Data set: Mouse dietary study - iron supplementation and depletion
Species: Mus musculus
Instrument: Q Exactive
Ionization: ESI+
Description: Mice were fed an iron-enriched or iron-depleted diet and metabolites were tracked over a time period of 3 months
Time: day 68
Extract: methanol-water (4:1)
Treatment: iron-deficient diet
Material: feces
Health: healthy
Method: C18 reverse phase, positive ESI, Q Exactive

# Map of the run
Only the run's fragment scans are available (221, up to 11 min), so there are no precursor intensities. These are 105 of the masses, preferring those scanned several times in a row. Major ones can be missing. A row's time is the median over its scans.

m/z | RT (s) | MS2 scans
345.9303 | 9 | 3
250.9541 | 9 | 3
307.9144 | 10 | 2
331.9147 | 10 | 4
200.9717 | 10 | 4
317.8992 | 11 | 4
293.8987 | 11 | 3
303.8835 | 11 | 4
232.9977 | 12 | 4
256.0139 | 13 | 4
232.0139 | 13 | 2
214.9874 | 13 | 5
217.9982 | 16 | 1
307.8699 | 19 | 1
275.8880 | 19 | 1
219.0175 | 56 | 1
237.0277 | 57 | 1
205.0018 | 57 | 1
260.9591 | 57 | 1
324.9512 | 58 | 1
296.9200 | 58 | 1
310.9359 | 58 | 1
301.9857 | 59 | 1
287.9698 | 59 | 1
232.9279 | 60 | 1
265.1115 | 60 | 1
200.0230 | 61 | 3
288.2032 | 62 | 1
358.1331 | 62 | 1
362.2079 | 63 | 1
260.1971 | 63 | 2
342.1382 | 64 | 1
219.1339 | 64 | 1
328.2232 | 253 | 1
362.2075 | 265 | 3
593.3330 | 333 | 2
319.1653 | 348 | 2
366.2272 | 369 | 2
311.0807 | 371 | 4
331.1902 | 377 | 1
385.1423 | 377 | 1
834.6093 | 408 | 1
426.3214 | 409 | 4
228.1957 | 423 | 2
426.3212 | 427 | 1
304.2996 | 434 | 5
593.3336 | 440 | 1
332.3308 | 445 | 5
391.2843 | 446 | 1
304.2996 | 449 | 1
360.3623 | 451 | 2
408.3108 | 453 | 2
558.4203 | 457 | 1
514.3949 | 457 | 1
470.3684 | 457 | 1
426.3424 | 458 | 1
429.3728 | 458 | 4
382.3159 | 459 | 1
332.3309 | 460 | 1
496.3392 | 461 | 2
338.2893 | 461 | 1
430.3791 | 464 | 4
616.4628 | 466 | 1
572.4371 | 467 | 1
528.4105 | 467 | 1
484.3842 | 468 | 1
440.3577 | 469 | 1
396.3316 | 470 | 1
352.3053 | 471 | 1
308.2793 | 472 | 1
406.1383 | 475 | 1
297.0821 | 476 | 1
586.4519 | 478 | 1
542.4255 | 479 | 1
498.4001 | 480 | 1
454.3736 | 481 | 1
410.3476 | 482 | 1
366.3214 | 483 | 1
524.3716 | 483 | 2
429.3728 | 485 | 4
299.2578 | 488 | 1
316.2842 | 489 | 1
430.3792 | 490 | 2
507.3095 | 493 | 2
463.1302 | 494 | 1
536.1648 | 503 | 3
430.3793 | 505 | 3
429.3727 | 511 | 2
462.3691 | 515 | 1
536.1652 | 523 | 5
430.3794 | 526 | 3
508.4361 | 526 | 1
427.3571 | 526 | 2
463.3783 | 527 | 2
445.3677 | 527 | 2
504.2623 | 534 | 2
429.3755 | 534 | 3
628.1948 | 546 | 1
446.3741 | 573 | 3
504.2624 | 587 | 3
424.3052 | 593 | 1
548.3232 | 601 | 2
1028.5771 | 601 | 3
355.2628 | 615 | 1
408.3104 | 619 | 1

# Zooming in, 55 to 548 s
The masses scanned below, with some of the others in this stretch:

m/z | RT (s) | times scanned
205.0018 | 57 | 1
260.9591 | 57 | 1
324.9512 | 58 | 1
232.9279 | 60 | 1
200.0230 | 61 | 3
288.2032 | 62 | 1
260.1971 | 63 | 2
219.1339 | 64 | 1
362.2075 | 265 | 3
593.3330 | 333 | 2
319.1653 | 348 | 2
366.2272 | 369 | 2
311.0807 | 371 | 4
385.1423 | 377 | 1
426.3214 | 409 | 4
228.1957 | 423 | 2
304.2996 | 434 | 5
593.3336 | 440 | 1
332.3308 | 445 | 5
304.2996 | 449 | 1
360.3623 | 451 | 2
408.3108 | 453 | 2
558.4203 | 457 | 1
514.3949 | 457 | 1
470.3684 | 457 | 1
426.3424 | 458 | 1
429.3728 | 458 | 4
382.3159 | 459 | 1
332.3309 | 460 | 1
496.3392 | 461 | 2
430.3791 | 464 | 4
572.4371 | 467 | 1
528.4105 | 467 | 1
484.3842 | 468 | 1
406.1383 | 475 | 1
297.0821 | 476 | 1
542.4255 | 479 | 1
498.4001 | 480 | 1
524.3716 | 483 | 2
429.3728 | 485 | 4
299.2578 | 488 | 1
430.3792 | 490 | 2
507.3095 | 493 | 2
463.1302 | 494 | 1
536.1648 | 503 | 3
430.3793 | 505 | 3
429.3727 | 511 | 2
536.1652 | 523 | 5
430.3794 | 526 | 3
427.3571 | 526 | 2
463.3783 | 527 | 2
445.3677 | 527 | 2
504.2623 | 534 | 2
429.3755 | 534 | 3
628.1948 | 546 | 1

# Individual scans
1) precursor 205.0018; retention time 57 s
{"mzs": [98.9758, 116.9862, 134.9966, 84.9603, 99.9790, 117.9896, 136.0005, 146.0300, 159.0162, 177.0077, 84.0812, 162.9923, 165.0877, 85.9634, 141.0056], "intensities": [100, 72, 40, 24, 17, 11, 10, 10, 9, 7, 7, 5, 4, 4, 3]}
Likely inorganic or metal-containing ion.

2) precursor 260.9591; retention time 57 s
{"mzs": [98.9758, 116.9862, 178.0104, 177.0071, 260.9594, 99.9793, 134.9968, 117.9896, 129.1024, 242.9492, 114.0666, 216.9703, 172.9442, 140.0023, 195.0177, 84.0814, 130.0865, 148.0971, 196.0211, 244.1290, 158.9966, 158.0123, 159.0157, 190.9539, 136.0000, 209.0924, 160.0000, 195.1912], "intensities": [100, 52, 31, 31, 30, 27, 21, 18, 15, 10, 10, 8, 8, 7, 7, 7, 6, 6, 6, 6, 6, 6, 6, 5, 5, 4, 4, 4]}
Neutral losses: H2O to 242.9492.

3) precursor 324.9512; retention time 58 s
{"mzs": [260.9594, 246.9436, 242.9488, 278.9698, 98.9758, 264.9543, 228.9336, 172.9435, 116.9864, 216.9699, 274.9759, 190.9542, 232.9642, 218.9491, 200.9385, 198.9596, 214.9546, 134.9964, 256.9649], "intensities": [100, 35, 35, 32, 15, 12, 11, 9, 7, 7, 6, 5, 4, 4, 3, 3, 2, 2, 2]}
Likely inorganic or metal-containing ion.

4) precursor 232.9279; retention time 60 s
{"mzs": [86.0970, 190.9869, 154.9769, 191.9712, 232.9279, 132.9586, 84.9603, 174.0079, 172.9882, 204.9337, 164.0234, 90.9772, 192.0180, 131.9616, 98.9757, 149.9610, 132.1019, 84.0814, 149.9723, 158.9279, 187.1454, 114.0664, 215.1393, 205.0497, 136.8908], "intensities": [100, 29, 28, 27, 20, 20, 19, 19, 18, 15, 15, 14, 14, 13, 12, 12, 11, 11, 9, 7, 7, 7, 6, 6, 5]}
Neutral losses: CO to 204.9337.

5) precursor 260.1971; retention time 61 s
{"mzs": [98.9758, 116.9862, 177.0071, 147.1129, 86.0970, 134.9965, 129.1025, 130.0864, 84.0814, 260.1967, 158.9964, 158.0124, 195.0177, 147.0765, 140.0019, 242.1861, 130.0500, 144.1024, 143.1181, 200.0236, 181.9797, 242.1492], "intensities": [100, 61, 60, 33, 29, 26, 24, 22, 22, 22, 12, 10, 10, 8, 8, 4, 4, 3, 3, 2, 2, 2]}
Ion C12H26N3O3+, likely [M+H]+ of C12H25N3O3; structure open. Some main peaks are unassigned, so the spectrum may be mixed.

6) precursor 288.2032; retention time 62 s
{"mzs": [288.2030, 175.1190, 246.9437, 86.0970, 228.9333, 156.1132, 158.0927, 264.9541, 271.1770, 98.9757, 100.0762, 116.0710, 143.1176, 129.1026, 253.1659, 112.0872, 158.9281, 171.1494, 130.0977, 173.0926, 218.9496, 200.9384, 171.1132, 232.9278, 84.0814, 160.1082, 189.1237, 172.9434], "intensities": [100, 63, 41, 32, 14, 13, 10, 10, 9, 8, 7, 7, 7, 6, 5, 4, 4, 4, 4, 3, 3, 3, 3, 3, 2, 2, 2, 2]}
Ion C12H26N5O3+, likely [M+H]+ of C12H25N5O3; structure open. Class: Carboxylic acids and derivatives.
Structure candidates for C12H25N5O3 [M+H]+, most likely first:
  LR dipeptide, CC(C)CC(N)C(=O)NC(CCCN=C(N)N)C(=O)O 24%
  isoleucylarginine, CCC(C)C(N)C(=O)NC(CCCN=C(N)N)C(=O)O 13%
  none of these 63%
Annotated peaks:
  86.0970 C5H12N+
  100.0762 C5H10NO+
  112.0872 C5H10N3+
  116.0710 C5H10NO2+
  129.1026 C6H13N2O+
  130.0977 C5H12N3O+
  143.1176 C7H15N2O+
  156.1132 C7H14N3O+
  158.0927 C6H12N3O2+
  171.1132 C8H15N2O2+
  171.1494 C9H19N2O+
  173.0926 C7H13N2O3+
  175.1190 C6H15N4O2+
  253.1659 C12H21N4O2+ (H2O + NH3 lost)
  271.1770 C12H23N4O3+ (NH3 lost)
  288.2030 C12H26N5O3+ precursor

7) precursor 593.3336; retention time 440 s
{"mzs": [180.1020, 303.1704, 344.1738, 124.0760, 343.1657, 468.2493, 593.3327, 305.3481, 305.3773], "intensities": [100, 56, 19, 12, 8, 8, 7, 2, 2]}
[M+H]+ of C33H44N4O6, probably Urobilinogen, CCC1=C(C)C(Cc2[nH]c(Cc3[nH]c(CC4NC(=O)C(C)=C4CC)c(C)c3CCC(=O)O)c(CCC(=O)O)c2C)NC1=O. Class: Tetrapyrroles and derivatives.
Structure candidates for C33H44N4O6 [M+H]+, most likely first:
  Urobilinogen, CCC1=C(C)C(Cc2[nH]c(Cc3[nH]c(CC4NC(=O)C(C)=C4CC)c(C)c3CCC(=O)O)c(CCC(=O)O)c2C)NC1=O 70%
  CCC1=C(C)C(Cc2[nH]c(Cc3[nH]c(CC4NC(=O)C(CC)=C4C)c(C)c3CCC(=O)O)c(CCC(=O)O)c2C)NC1=O 6%
  none of these 24%
Annotated peaks:
  124.0760 C7H10NO+
  180.1020 C10H14NO2+
  303.1704 C17H23N2O3+
  343.1657 C19H23N2O4+
  344.1738 C19H24N2O4+•
  468.2493 C26H34N3O5+
  593.3327 C33H45N4O6+ precursor

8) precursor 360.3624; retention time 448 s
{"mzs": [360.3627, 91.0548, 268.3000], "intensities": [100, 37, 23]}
[M]+ of C25H46N: Cetalkonium, CCCCCCCCCCCCCCCC[N+](C)(C)Cc1ccccc1, or an isomer much like it. Class: Benzene and substituted derivatives.
Annotated peaks:
  91.0548 C7H7+
  268.3000 C18H38N+ (C7H8 lost)
  360.3627 C25H46N+ precursor

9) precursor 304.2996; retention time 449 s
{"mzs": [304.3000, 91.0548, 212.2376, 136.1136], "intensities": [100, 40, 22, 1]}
Ion C21H38N+, likely [M]+ of C21H38N; structure open. Class: Benzene and substituted derivatives.
Annotated peaks:
  91.0548 C7H7+
  212.2376 C14H30N+ (C7H8 lost)
  304.3000 C21H38N+ precursor

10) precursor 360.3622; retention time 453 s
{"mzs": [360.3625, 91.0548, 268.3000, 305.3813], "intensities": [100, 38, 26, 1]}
[M]+ of C25H46N; a weak lead is Cetalkonium, CCCCCCCCCCCCCCCC[N+](C)(C)Cc1ccccc1 or something close to it. Class: Benzene and substituted derivatives.
Annotated peaks:
  91.0548 C7H7+
  268.3000 C18H38N+ (C7H8 lost)
  360.3625 C25H46N+ precursor

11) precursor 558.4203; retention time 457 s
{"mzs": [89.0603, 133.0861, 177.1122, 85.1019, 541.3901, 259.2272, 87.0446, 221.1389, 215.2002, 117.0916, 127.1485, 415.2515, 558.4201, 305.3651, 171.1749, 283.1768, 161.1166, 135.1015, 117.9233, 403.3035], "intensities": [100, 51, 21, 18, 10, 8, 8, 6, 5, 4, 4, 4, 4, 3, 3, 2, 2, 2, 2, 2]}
[M+NH4]+ of C27H56O10; best candidate, uncertain: CCCCCCCCCOCCOCCOCCOCCOCCOCCOCCOCCOCCO. Class: Organooxygen compounds.
Structure candidates for C27H56O10 [M+NH4]+, most likely first:
  CCCCCCCCCOCCOCCOCCOCCOCCOCCOCCOCCOCCO 70%
  none of these 30%
Annotated peaks:
  85.1019 C6H13+
  87.0446 C4H7O2+
  89.0603 C4H9O2+
  117.0916 C6H13O2+
  127.1485 C9H19+
  133.0861 C6H13O3+
  177.1122 C8H17O4+
  215.2002 C13H27O2+
  221.1389 C10H21O5+
  259.2272 C15H31O3+
  558.4201 C27H60NO10+ precursor

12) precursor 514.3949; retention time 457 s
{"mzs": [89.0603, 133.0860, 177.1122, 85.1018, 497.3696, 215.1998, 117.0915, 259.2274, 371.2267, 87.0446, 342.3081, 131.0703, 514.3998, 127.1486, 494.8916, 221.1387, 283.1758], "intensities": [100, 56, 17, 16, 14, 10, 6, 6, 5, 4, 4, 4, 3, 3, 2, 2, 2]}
[M+NH4]+ of C25H52O9; best candidate, uncertain: CCCCCCCCCOCCOCCOCCOCCOCCOCCOCCOCCO. Class: Organooxygen compounds.
Structure candidates for C25H52O9 [M+NH4]+, most likely first:
  CCCCCCCCCOCCOCCOCCOCCOCCOCCOCCOCCO 65%
  none of these 35%
Annotated peaks:
  85.1018 C6H13+
  87.0446 C4H7O2+
  89.0603 C4H9O2+
  117.0915 C6H13O2+
  133.0860 C6H13O3+
  177.1122 C8H17O4+
  259.2274 C15H31O3+
  497.3696 C25H53O9+ (NH3 lost)
  514.3998 C25H56NO9+ precursor

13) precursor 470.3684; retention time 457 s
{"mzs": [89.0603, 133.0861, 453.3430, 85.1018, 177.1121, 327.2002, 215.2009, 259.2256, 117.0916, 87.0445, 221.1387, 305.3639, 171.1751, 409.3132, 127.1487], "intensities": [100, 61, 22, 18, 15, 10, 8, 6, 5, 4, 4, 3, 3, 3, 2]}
[M+NH4]+ of C23H48O8; best candidate, uncertain: CCCCCCCCCOCCOCCOCCOCCOCCOCCOCCO. Class: Organooxygen compounds.
Structure candidates for C23H48O8 [M+NH4]+, most likely first:
  CCCCCCCCCOCCOCCOCCOCCOCCOCCOCCO 62%
  none of these 38%
Annotated peaks:
  85.1018 C6H13+
  87.0445 C4H7O2+
  89.0603 C4H9O2+
  117.0916 C6H13O2+
  133.0861 C6H13O3+
  177.1121 C8H17O4+
  215.2009 C13H27O2+
  453.3430 C23H49O8+ (NH3 lost)

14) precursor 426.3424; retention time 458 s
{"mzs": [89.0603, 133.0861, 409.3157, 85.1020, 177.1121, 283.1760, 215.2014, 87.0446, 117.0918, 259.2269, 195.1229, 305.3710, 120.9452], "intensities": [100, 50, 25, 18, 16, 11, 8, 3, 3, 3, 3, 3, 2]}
[M+NH4]+ of C21H44O7; best candidate, uncertain: CCCCCCCCCOCCOCCOCCOCCOCCOCCO. Class: Organooxygen compounds.
Structure candidates for C21H44O7 [M+NH4]+, most likely first:
  CCCCCCCCCOCCOCCOCCOCCOCCOCCO 66%
  none of these 34%
Annotated peaks:
  85.1020 C6H13+
  89.0603 C4H9O2+
  133.0861 C6H13O3+
  177.1121 C8H17O4+
  215.2014 C13H27O2+
  283.1760 C12H27O7+
  409.3157 C21H45O7+ (NH3 lost)

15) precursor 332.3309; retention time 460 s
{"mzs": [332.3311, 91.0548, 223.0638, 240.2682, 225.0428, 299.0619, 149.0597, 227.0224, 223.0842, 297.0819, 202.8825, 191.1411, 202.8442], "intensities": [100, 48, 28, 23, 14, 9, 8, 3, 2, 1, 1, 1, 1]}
[M]+ of C23H42N; probably Benzyl-dimethyl-tetradecylammonium, CCCCCCCCCCCCCC[N+](C)(C)Cc1ccccc1 or a near isomer.

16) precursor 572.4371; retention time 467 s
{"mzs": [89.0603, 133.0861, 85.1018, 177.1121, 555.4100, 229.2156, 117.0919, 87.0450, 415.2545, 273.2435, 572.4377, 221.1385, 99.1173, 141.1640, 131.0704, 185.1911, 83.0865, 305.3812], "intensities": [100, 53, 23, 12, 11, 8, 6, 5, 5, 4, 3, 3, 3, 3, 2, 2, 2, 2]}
[M+NH4]+ of C28H58O10; a weak lead is CCCCCCCCCCOCCOCCOCCOCCOCCOCCOCCOCCOCCO or something close to it. Class: Organooxygen compounds.
Annotated peaks:
  85.1018 C6H13+
  87.0450 C4H7O2+
  89.0603 C4H9O2+
  117.0919 C6H13O2+
  133.0861 C6H13O3+
  177.1121 C8H17O4+
  415.2545 C18H39O10+
  555.4100 C28H59O10+ (NH3 lost)
  572.4377 C28H62NO10+ precursor

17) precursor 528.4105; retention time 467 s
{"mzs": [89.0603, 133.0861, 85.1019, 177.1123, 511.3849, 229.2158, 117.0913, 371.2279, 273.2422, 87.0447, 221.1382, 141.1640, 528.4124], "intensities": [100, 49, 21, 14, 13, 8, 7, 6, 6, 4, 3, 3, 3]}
[M+NH4]+ of C26H54O9; a weak lead is CCCCCCCCCCOCCOCCOCCOCCOCCOCCOCCOCCO or something close to it. Class: Organooxygen compounds.
Annotated peaks:
  85.1019 C6H13+
  87.0447 C4H7O2+
  89.0603 C4H9O2+
  117.0913 C6H13O2+
  133.0861 C6H13O3+
  177.1123 C8H17O4+
  273.2422 C16H33O3+
  371.2279 C16H35O9+
  511.3849 C26H55O9+ (NH3 lost)
  528.4124 C26H58NO9+ precursor

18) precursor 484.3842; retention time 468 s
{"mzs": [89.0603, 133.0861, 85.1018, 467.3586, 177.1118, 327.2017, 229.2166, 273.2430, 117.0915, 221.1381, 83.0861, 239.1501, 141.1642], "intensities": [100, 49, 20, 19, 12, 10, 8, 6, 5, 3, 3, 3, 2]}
[M+NH4]+ of C24H50O8; a weak lead is CCCCCCCCCCOCCOCCOCCOCCOCCOCCOCCO or something close to it. Class: Organooxygen compounds.
Annotated peaks:
  85.1018 C6H13+
  89.0603 C4H9O2+
  117.0915 C6H13O2+
  133.0861 C6H13O3+
  177.1118 C8H17O4+
  229.2166 C14H29O2+
  327.2017 C14H31O8+
  467.3586 C24H51O8+ (NH3 lost)

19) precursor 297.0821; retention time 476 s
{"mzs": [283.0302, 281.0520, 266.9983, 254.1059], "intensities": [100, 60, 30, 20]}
Likely metal adduct ion.

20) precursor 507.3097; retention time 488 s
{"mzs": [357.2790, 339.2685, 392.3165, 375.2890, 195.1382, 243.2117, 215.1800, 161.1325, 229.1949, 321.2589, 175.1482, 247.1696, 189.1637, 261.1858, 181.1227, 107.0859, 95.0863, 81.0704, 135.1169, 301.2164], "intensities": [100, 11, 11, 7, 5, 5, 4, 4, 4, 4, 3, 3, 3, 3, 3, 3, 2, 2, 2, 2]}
Candidate ion formulas, none certain: C32H43O5+, score 0.75. Assuming C32H43O5+: fragments: 375.2890 C24H39O3+, 357.2790 C24H37O2+, 339.2685 C24H35O+, 243.2117 C18H27+, 215.1800 C16H23+, 195.1382 C12H19O2+.

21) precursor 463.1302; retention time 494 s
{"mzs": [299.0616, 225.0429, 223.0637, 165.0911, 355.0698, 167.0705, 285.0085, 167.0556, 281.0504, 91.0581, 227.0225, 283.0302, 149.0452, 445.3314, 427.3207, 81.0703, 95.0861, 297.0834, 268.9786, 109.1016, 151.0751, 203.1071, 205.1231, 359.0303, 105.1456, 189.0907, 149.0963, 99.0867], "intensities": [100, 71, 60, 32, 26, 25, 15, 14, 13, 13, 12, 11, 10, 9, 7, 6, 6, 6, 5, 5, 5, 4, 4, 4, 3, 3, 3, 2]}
Fragments with one fitting formula: 149.0452 C5H9O5+, 109.1016 C8H13+, 95.0861 C7H11+, 81.0703 C6H9+. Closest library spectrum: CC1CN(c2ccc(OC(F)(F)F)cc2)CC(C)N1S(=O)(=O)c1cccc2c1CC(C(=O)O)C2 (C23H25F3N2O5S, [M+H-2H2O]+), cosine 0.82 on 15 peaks; too weak to name it.

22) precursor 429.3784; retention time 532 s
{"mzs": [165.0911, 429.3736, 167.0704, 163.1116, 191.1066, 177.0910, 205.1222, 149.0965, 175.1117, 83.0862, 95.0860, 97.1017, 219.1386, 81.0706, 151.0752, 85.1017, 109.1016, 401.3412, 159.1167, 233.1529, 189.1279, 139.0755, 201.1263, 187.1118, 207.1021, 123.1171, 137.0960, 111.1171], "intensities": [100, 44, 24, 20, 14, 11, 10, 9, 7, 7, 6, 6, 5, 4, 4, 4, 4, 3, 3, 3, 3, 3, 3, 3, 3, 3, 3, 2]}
Fragments with one fitting formula: 149.0965 C10H13O+, 97.1017 C7H13+, 95.0860 C7H11+, 83.0862 C6H11+.

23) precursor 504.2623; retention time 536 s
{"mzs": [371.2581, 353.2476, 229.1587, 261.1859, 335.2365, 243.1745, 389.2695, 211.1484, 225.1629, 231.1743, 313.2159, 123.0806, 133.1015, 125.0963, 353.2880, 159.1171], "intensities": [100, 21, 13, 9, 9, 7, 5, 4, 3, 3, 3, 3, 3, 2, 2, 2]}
The ion is C24H42NO8S+.

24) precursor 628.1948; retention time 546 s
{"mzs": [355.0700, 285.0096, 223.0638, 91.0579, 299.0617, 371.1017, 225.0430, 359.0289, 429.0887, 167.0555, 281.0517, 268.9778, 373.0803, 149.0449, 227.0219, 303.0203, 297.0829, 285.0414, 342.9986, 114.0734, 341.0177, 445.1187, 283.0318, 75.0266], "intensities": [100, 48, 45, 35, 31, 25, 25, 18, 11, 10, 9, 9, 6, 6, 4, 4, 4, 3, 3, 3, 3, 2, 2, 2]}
Likely siloxane background ion.

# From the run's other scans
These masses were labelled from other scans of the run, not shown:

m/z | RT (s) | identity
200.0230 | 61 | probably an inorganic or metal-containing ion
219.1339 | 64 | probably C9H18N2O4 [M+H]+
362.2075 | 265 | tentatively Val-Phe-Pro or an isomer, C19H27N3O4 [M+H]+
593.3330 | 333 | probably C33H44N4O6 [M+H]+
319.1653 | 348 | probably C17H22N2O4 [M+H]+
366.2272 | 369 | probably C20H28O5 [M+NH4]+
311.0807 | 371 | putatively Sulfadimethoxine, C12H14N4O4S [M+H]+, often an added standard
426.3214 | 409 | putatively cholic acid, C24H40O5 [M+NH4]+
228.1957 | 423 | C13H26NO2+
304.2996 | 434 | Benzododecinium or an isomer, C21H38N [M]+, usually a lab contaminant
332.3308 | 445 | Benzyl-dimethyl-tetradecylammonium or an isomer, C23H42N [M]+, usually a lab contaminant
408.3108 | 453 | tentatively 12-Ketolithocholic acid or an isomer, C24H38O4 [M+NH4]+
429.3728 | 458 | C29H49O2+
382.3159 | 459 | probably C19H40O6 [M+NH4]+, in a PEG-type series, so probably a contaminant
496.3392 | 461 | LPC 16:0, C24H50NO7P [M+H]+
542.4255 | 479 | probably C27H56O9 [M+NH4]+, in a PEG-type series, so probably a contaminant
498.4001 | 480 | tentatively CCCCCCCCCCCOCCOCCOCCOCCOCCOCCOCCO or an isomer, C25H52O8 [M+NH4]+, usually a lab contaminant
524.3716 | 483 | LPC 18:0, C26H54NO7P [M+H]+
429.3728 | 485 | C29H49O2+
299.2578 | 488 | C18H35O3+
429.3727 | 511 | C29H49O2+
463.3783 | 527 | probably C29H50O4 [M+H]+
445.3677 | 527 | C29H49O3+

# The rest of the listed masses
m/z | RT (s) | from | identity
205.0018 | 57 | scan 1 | probably an inorganic or metal-containing ion
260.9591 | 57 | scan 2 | unknown
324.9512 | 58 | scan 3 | probably an inorganic or metal-containing ion
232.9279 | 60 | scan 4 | unknown
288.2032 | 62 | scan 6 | probably C12H25N5O3 [M+H]+
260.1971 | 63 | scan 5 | probably C12H25N3O3 [M+H]+ (the spectrum may be mixed)
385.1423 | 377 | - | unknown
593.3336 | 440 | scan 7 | likely Urobilinogen, C33H44N4O6 [M+H]+
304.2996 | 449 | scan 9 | probably C21H38N [M]+
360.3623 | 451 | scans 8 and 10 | Cetalkonium or an isomer, C25H46N [M]+, usually a lab contaminant
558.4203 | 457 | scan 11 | tentatively CCCCCCCCCOCCOCCOCCOCCOCCOCCOCCOCCOCCO, C27H56O10 [M+NH4]+, usually a lab contaminant
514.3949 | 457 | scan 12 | tentatively CCCCCCCCCOCCOCCOCCOCCOCCOCCOCCOCCO, C25H52O9 [M+NH4]+, usually a lab contaminant
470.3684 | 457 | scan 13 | tentatively CCCCCCCCCOCCOCCOCCOCCOCCOCCOCCO, C23H48O8 [M+NH4]+, usually a lab contaminant
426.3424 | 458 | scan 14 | tentatively CCCCCCCCCOCCOCCOCCOCCOCCOCCO, C21H44O7 [M+NH4]+, usually a lab contaminant
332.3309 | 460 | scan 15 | likely Benzyl-dimethyl-tetradecylammonium or an isomer, C23H42N [M]+, usually a lab contaminant
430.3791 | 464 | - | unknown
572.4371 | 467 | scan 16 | tentatively CCCCCCCCCCOCCOCCOCCOCCOCCOCCOCCOCCOCCO or an isomer, C28H58O10 [M+NH4]+, usually a lab contaminant
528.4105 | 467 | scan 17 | tentatively CCCCCCCCCCOCCOCCOCCOCCOCCOCCOCCOCCO or an isomer, C26H54O9 [M+NH4]+, usually a lab contaminant
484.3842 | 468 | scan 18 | tentatively CCCCCCCCCCOCCOCCOCCOCCOCCOCCOCCO or an isomer, C24H50O8 [M+NH4]+, usually a lab contaminant
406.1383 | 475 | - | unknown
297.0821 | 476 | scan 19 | probably a metal adduct ion
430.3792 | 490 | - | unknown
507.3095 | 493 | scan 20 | unknown
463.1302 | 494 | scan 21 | unknown
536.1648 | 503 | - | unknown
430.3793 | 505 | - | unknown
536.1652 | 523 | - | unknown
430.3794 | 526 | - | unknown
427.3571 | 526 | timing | probably [M+H-2H2O]+ of the molecule that gives 463.3783 (C29H50O4)
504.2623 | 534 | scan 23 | probably C24H42NO8S+
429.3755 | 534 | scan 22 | unknown
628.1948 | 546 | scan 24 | probably a siloxane background ion

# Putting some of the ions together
- At 527 s, 2 masses probably come from one molecule, C29H50O4: 463.3783 [M+H]+ and 427.3571 [M+H-2H2O]+.